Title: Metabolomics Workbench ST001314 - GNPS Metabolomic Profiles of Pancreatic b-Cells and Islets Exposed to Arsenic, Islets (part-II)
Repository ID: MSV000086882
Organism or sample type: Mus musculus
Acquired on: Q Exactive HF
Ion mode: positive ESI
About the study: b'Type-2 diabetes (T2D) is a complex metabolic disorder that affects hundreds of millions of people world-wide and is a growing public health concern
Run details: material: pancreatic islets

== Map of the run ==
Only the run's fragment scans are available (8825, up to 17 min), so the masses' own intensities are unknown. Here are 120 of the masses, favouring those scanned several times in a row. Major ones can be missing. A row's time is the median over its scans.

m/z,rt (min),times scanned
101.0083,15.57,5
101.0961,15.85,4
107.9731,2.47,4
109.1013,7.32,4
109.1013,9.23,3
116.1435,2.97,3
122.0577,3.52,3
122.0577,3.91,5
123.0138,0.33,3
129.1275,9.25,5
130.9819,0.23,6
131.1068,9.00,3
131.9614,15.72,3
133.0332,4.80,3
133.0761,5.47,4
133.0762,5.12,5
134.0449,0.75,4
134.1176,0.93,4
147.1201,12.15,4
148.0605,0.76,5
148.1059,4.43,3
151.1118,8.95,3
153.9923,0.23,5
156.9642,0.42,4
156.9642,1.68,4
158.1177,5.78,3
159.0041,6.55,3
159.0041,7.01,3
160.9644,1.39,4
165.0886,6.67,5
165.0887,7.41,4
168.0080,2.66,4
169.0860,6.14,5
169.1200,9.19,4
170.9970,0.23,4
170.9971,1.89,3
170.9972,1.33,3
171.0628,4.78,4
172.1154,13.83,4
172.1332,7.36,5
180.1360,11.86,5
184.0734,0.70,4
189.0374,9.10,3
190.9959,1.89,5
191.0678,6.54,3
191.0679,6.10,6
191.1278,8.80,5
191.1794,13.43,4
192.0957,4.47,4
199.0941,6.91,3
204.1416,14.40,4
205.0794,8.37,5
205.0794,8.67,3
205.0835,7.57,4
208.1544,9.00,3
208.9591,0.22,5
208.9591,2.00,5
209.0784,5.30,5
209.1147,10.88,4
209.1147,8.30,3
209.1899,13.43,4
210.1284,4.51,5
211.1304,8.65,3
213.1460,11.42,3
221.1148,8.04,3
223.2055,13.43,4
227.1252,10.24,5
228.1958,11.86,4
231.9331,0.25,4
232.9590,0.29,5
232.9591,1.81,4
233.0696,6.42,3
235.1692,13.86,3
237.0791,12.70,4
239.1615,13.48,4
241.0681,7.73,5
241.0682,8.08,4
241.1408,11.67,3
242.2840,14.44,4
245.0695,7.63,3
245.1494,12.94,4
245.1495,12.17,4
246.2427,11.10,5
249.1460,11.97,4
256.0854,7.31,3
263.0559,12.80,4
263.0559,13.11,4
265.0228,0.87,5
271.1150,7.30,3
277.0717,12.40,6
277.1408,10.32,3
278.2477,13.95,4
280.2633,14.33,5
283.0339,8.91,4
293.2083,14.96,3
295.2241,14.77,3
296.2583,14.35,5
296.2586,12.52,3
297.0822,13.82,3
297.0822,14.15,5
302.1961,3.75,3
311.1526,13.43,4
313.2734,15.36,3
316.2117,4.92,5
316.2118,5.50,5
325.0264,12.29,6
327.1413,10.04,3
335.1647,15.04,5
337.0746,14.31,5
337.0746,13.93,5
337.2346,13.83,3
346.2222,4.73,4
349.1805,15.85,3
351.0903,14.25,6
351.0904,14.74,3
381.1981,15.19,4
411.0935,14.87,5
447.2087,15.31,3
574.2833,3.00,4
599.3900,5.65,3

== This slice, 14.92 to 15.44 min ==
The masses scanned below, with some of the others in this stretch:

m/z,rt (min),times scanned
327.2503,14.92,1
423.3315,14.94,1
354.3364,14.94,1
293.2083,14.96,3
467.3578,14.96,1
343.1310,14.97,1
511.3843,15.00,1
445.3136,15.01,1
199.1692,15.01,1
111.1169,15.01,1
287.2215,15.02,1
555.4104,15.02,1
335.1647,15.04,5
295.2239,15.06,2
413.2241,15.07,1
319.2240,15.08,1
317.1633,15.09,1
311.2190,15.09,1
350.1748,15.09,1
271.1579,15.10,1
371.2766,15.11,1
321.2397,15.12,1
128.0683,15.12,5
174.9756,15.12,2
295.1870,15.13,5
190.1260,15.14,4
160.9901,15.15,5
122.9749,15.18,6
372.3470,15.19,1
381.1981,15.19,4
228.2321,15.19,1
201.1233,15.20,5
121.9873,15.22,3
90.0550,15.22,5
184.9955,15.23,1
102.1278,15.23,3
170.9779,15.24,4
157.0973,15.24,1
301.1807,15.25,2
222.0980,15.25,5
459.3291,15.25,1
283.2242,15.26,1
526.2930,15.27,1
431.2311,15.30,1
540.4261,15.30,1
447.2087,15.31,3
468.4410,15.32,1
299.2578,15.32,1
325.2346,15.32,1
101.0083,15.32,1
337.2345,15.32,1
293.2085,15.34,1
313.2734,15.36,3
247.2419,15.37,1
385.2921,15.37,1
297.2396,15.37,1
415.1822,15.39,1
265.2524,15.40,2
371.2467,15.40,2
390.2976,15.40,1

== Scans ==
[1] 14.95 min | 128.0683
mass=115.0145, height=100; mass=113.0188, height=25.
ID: Ion formula C4H11NNaO2+; adduct and structure open. Another ion of the same compound would help confirm this. Some main peaks are unassigned, so the spectrum may be mixed.

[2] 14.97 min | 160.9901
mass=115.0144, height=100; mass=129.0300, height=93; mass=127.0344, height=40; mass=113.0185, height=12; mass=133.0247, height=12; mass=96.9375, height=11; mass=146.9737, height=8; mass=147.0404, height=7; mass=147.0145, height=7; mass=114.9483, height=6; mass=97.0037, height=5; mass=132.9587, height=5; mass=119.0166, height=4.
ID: Reads as magnesium adduct ion (MgC7H5OS+). Estimated probability 0.63.

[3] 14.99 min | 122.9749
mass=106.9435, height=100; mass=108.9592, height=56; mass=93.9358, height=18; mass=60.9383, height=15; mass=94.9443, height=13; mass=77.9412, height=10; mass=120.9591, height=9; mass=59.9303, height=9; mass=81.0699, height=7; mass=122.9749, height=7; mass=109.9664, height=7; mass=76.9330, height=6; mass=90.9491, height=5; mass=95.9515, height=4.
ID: Likely inorganic or metal-containing ion. Estimated probability 0.80.

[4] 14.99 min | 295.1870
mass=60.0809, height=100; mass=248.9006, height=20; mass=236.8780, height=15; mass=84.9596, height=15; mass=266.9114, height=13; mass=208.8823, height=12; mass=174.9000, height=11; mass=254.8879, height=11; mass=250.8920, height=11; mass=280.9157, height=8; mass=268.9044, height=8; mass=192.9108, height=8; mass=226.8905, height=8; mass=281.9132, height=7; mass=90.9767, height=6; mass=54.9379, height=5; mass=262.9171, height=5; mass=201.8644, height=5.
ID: Ion formula probably C12H27N2O6+. This spectrum alone may not be enough to confirm it.

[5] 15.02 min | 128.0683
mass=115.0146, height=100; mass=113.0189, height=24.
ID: Ion formula C4H11NNaO2+; adduct and structure open. Another ion of the same compound would help confirm this. Some main peaks are unassigned, so the spectrum may be mixed.

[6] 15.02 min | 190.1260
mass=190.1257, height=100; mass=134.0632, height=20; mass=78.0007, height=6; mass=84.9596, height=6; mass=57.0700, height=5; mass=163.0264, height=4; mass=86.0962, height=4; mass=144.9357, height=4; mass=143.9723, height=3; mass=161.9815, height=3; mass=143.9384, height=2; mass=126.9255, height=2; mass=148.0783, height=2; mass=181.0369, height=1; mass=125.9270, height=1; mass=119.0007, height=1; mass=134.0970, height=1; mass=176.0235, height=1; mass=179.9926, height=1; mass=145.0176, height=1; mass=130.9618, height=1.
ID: Ion formula probably C9H20NOS+. Estimated probability 0.82.
Annotated peaks: 57.0700 = C4H9+; 78.0007 = CH4NOS+; 86.0962 = C5H12N+; 134.0632 = C5H12NOS+ loss of C4H8; 148.0783 = C6H14NOS+ loss of C3H6; 190.1257 = precursor

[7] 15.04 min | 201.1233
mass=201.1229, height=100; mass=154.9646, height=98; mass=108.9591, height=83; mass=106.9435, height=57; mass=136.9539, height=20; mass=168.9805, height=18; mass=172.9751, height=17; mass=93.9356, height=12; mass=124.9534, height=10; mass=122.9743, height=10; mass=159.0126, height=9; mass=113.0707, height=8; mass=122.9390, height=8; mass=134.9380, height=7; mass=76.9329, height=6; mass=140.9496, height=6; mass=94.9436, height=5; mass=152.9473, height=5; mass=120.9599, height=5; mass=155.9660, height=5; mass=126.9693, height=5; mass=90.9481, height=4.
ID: Likely inorganic or metal-containing ion. Estimated probability 0.80.

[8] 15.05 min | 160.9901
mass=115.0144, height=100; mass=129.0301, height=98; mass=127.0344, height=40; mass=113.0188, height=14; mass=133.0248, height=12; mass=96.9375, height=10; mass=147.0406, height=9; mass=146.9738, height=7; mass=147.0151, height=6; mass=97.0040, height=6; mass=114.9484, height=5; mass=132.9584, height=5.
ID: Reads as magnesium adduct ion (MgC7H5OS+). Estimated probability 0.63.

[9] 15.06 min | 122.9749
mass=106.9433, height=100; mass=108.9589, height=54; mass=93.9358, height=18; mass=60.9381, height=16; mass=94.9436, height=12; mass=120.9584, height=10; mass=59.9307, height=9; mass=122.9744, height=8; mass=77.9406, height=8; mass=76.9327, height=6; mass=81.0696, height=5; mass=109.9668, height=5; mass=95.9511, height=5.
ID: Likely inorganic or metal-containing ion. Estimated probability 0.80.

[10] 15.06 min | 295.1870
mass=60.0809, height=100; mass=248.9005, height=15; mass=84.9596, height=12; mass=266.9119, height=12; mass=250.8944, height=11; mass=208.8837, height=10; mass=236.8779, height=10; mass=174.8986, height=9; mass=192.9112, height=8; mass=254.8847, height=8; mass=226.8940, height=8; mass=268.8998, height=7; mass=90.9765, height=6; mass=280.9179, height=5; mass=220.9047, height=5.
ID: Ion formula probably C12H27N2O6+. This spectrum alone may not be enough to confirm it. Estimated probability 0.65.
Ranked candidates for C12H23NO6 [M+NH4]+: CCC(C)OC1OC(CO)C(O)C(O)C1NC(C)=O 0.06; CCCCOC1OC(CO)C(O)C(O)C1NC(C)=O 0.06; tert-Butyl 2-acetamido-2-deoxy-b-glucopyranoside, CC(=O)NC1C(OC(C)(C)C)OC(CO)C(O)C1O 0.05; something else 0.83
Annotated peaks: 60.0809 = C3H10N+

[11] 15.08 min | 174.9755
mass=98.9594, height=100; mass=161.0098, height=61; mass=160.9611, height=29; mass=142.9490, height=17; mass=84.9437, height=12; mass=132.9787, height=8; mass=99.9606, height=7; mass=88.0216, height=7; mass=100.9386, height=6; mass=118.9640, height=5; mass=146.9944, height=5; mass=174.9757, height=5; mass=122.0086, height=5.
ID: Likely inorganic or metal-containing ion. Estimated probability 0.80.

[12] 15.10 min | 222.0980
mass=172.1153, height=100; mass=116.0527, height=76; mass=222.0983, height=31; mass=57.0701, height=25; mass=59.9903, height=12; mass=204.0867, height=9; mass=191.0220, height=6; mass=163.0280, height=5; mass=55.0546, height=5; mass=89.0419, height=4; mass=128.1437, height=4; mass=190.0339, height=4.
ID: Tentatively hydroxy N,N-dibutylcarbamodithioate, CCCCN(CCCC)C(=S)SO (C9H19NOS2, [M+H]+). Estimated probability 0.59.
Ranked candidates for C9H19NOS2 [M+H]+: hydroxy N,N-dibutylcarbamodithioate, CCCCN(CCCC)C(=S)SO 0.59; something else 0.41
Annotated peaks: 55.0546 = C4H7+; 57.0701 = C4H9+; 59.9903 = CH2NS+; 89.0419 = C4H9S+; 116.0527 = C5H10NS+; 128.1437 = C8H18N+ loss of CH2OS2; 172.1153 = C9H18NS+ loss of H2OS; 204.0867 = C9H18NS2+ loss of H2O; 222.0983 = precursor

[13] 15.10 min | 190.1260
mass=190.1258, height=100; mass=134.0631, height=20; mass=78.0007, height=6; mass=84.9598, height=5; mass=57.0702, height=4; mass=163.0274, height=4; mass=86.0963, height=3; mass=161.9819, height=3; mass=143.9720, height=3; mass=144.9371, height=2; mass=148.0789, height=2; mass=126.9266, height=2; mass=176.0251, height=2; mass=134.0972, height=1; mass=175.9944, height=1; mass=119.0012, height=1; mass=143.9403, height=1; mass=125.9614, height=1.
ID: Ion formula probably C9H20NOS+. Estimated probability 0.82.
Annotated peaks: 57.0702 = C4H9+; 78.0007 = CH4NOS+; 86.0963 = C5H12N+; 134.0631 = C5H12NOS+ loss of C4H8; 148.0789 = C6H14NOS+ loss of C3H6; 190.1258 = precursor

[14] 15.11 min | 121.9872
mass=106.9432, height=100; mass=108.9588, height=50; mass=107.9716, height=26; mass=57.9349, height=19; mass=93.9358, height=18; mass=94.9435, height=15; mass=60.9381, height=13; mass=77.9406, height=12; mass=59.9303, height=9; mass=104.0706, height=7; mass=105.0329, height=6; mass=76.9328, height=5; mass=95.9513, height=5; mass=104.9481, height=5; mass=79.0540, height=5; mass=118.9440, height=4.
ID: Likely inorganic or metal-containing ion. Estimated probability 0.80.

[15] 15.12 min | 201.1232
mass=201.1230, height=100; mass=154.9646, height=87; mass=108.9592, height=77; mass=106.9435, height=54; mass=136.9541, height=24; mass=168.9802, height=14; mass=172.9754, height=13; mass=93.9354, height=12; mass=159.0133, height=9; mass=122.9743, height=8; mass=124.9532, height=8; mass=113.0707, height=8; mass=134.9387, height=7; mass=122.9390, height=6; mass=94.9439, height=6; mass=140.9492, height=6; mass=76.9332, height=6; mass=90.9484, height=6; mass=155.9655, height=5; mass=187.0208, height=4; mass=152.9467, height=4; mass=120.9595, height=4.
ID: Likely inorganic or metal-containing ion. Estimated probability 0.80.

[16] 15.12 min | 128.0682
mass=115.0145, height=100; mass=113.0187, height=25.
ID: Ion formula C4H11NNaO2+; adduct and structure open. Another ion of the same compound would help confirm this. Some main peaks are unassigned, so the spectrum may be mixed.

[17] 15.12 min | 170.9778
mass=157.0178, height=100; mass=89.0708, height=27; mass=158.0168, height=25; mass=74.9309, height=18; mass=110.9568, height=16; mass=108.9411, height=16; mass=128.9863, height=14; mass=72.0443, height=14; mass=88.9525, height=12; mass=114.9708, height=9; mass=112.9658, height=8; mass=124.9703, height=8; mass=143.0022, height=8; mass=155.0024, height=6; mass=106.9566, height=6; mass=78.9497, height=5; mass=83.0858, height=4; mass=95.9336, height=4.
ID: Neutral losses: C2H4O2 to 110.9568. No confident formula. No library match.

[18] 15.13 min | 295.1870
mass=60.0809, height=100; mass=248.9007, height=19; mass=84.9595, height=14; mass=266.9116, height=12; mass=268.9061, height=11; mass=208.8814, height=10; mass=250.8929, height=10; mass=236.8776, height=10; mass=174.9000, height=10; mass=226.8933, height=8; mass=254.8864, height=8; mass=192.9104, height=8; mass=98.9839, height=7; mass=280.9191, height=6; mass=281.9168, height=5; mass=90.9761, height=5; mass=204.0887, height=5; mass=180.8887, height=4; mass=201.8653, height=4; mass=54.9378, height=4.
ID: Ion formula probably C12H27N2O6+. This spectrum alone may not be enough to confirm it. Estimated probability 0.61.
Ranked candidates for C12H23NO6 [M+NH4]+: CCC(C)OC1OC(CO)C(O)C(O)C1NC(C)=O 0.05; CCCCOC1OC(CO)C(O)C(O)C1NC(C)=O 0.05; tert-Butyl 2-acetamido-2-deoxy-b-glucopyranoside, CC(=O)NC1C(OC(C)(C)C)OC(CO)C(O)C1O 0.05; something else 0.85
Annotated peaks: 60.0809 = C3H10N+

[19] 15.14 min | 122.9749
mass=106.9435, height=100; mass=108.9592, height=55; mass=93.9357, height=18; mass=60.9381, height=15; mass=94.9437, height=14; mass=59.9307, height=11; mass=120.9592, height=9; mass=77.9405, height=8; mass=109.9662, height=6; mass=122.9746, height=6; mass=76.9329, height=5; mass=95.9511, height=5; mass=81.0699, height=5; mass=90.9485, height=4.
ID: Likely inorganic or metal-containing ion. Estimated probability 0.80.

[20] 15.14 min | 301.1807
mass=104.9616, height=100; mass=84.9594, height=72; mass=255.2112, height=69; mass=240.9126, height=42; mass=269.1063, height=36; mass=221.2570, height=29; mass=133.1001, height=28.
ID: Likely formula C14H30O3S ([M+Na]+, ion C14H30NaO3S+).

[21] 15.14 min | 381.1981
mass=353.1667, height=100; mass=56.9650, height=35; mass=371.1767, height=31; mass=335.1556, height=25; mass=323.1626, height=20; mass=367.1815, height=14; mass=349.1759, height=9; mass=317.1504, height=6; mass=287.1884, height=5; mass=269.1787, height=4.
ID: Neutral losses: C2H4 to 353.1667, C2H6O to 335.1556. No confident formula. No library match.

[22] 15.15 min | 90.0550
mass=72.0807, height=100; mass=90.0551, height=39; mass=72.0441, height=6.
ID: Ion formula C3H8NO2+; adduct and structure open.

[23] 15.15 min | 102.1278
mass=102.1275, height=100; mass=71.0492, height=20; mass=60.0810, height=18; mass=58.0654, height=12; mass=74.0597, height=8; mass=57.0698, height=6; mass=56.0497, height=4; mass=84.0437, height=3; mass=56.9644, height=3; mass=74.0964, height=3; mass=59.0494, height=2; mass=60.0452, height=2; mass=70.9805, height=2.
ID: Ion formula C6H16N+; adduct and structure open.

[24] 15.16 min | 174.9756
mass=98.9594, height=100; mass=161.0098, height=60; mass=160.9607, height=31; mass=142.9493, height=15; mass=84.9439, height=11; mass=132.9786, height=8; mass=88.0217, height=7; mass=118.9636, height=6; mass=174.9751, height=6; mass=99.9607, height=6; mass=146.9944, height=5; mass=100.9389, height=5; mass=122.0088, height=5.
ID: Likely inorganic or metal-containing ion. Estimated probability 0.80.

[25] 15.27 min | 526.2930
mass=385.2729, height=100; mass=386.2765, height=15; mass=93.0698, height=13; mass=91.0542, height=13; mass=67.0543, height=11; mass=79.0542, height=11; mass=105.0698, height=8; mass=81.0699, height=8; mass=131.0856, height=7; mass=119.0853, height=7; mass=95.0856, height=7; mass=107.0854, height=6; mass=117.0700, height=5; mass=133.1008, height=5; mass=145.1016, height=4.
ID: Level 3: LPE 22:6 | C27H44NO7P | [M+H]+.
Annotated peaks: 67.0543 = C5H7+; 79.0542 = C6H7+; 81.0699 = C6H9+; 91.0542 = C7H7+; 93.0698 = C7H9+; 95.0856 = C7H11+; 105.0698 = C8H9+; 107.0854 = C8H11+; 117.0700 = C9H9+; 119.0853 = C9H11+; 131.0856 = C10H11+; 133.1008 = C10H13+; 145.1016 = C11H13+; 385.2729 = C25H37O3+

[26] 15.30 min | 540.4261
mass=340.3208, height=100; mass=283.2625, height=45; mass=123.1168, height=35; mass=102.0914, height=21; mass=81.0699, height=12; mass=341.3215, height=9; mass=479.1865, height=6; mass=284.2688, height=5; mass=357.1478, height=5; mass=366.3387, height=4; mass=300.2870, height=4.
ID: Likely formula C31H57NO6 ([M+H]+, ion C31H58NO6+). Estimated probability 0.94.
Ranked candidates for C31H57NO6 [M+H]+: CCCCCCCCCCCCCCCC(=O)OCCN1C(C)(C)CC(OC(=O)CCC(=O)O)CC1(C)C (in silico) 0.23; something else 0.77
Annotated peaks: 81.0699 = C6H9+; 102.0914 = C5H12NO+; 123.1168 = C9H15+; 283.2625 = C18H35O2+; 340.3208 = C21H42NO2+

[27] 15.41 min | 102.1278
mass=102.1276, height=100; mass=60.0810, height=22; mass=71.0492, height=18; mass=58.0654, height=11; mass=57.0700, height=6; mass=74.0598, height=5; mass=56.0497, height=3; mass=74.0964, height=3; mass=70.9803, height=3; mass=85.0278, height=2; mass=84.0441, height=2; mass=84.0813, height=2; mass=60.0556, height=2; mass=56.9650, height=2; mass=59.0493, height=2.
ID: Ion formula C6H16N+; adduct and structure open. Estimated probability 1.00. Class: Organonitrogen compounds.
Annotated peaks: 57.0700 = C4H9+ loss of C2H7N; 58.0654 = C3H8N+ loss of C3H8; 60.0810 = C3H10N+ loss of C3H6; 74.0964 = C4H12N+ loss of C2H4; 102.1276 = precursor

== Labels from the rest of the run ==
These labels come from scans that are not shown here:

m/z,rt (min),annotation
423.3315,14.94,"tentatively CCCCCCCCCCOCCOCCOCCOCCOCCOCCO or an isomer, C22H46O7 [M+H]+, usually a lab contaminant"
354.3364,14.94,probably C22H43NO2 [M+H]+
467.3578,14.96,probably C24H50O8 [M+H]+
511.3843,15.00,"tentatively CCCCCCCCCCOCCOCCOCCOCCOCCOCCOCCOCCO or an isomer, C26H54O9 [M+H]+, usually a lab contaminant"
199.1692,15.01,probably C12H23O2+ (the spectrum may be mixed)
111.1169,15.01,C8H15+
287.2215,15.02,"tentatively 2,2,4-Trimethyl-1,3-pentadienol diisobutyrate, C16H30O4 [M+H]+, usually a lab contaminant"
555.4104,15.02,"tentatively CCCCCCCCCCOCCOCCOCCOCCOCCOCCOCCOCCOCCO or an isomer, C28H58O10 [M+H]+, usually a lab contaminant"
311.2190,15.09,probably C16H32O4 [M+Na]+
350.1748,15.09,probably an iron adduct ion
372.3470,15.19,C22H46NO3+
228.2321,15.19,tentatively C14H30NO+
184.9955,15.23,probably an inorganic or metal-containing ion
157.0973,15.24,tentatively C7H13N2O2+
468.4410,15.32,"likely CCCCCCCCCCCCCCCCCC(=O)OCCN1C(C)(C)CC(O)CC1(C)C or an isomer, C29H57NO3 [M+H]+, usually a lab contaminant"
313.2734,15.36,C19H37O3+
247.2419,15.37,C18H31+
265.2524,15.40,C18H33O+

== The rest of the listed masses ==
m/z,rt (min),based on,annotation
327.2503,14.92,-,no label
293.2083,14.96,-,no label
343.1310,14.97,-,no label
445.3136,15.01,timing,"probably [M+Na]+ of the molecule that gives 423.3315 (tentatively CCCCCCCCCCOCCOCCOCCOCCOCCOCCO or an isomer), usually a lab contaminant"
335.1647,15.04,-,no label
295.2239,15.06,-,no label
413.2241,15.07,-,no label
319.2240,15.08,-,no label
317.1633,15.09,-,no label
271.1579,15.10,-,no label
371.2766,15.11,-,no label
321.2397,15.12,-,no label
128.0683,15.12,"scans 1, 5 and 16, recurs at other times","probably C4H11NNaO2+ (the spectrum may be mixed) (perhaps background, or a peak's tail)"
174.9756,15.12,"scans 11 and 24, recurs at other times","probably an inorganic or metal-containing ion (perhaps background, or a peak's tail)"
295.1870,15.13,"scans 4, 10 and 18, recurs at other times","tentatively C12H27N2O6+ (perhaps background, or a peak's tail)"
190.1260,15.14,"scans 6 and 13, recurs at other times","tentatively C9H20NOS+ (perhaps background, or a peak's tail)"
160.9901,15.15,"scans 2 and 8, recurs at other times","probably a magnesium adduct ion (perhaps background, or a peak's tail)"
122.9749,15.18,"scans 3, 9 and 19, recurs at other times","probably an inorganic or metal-containing ion (perhaps background, or a peak's tail)"
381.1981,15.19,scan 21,no label
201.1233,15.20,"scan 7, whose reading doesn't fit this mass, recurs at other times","no label (perhaps background, or a peak's tail)"
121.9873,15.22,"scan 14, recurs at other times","probably an inorganic or metal-containing ion (perhaps background, or a peak's tail)"
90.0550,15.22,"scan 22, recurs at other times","probably C3H8NO2+ (perhaps background, or a peak's tail)"
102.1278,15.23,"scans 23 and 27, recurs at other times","probably C6H16N+ (perhaps background, or a peak's tail)"
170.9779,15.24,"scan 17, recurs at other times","no label (perhaps background, or a peak's tail)"
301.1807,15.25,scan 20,probably C14H30O3S [M+Na]+
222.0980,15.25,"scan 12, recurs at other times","tentatively hydroxy N,N-dibutylcarbamodithioate, C9H19NOS2 [M+H]+, usually a lab contaminant (perhaps background, or a peak's tail)"
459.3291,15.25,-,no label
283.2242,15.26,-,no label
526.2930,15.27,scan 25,"LPE 22:6, C27H44NO7P [M+H]+"
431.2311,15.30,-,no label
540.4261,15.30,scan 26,probably C31H57NO6 [M+H]+
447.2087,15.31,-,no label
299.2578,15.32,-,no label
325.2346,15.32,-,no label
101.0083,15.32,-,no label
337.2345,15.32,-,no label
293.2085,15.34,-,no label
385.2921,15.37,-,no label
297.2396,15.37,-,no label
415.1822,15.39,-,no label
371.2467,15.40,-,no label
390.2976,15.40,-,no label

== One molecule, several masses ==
- At 14.94 min, 2 masses probably come from one molecule, tentatively CCCCCCCCCCOCCOCCOCCOCCOCCOCCO or an isomer (C22H46O7), usually a lab contaminant: 423.3315 [M+H]+ and 445.3136 [M+Na]+.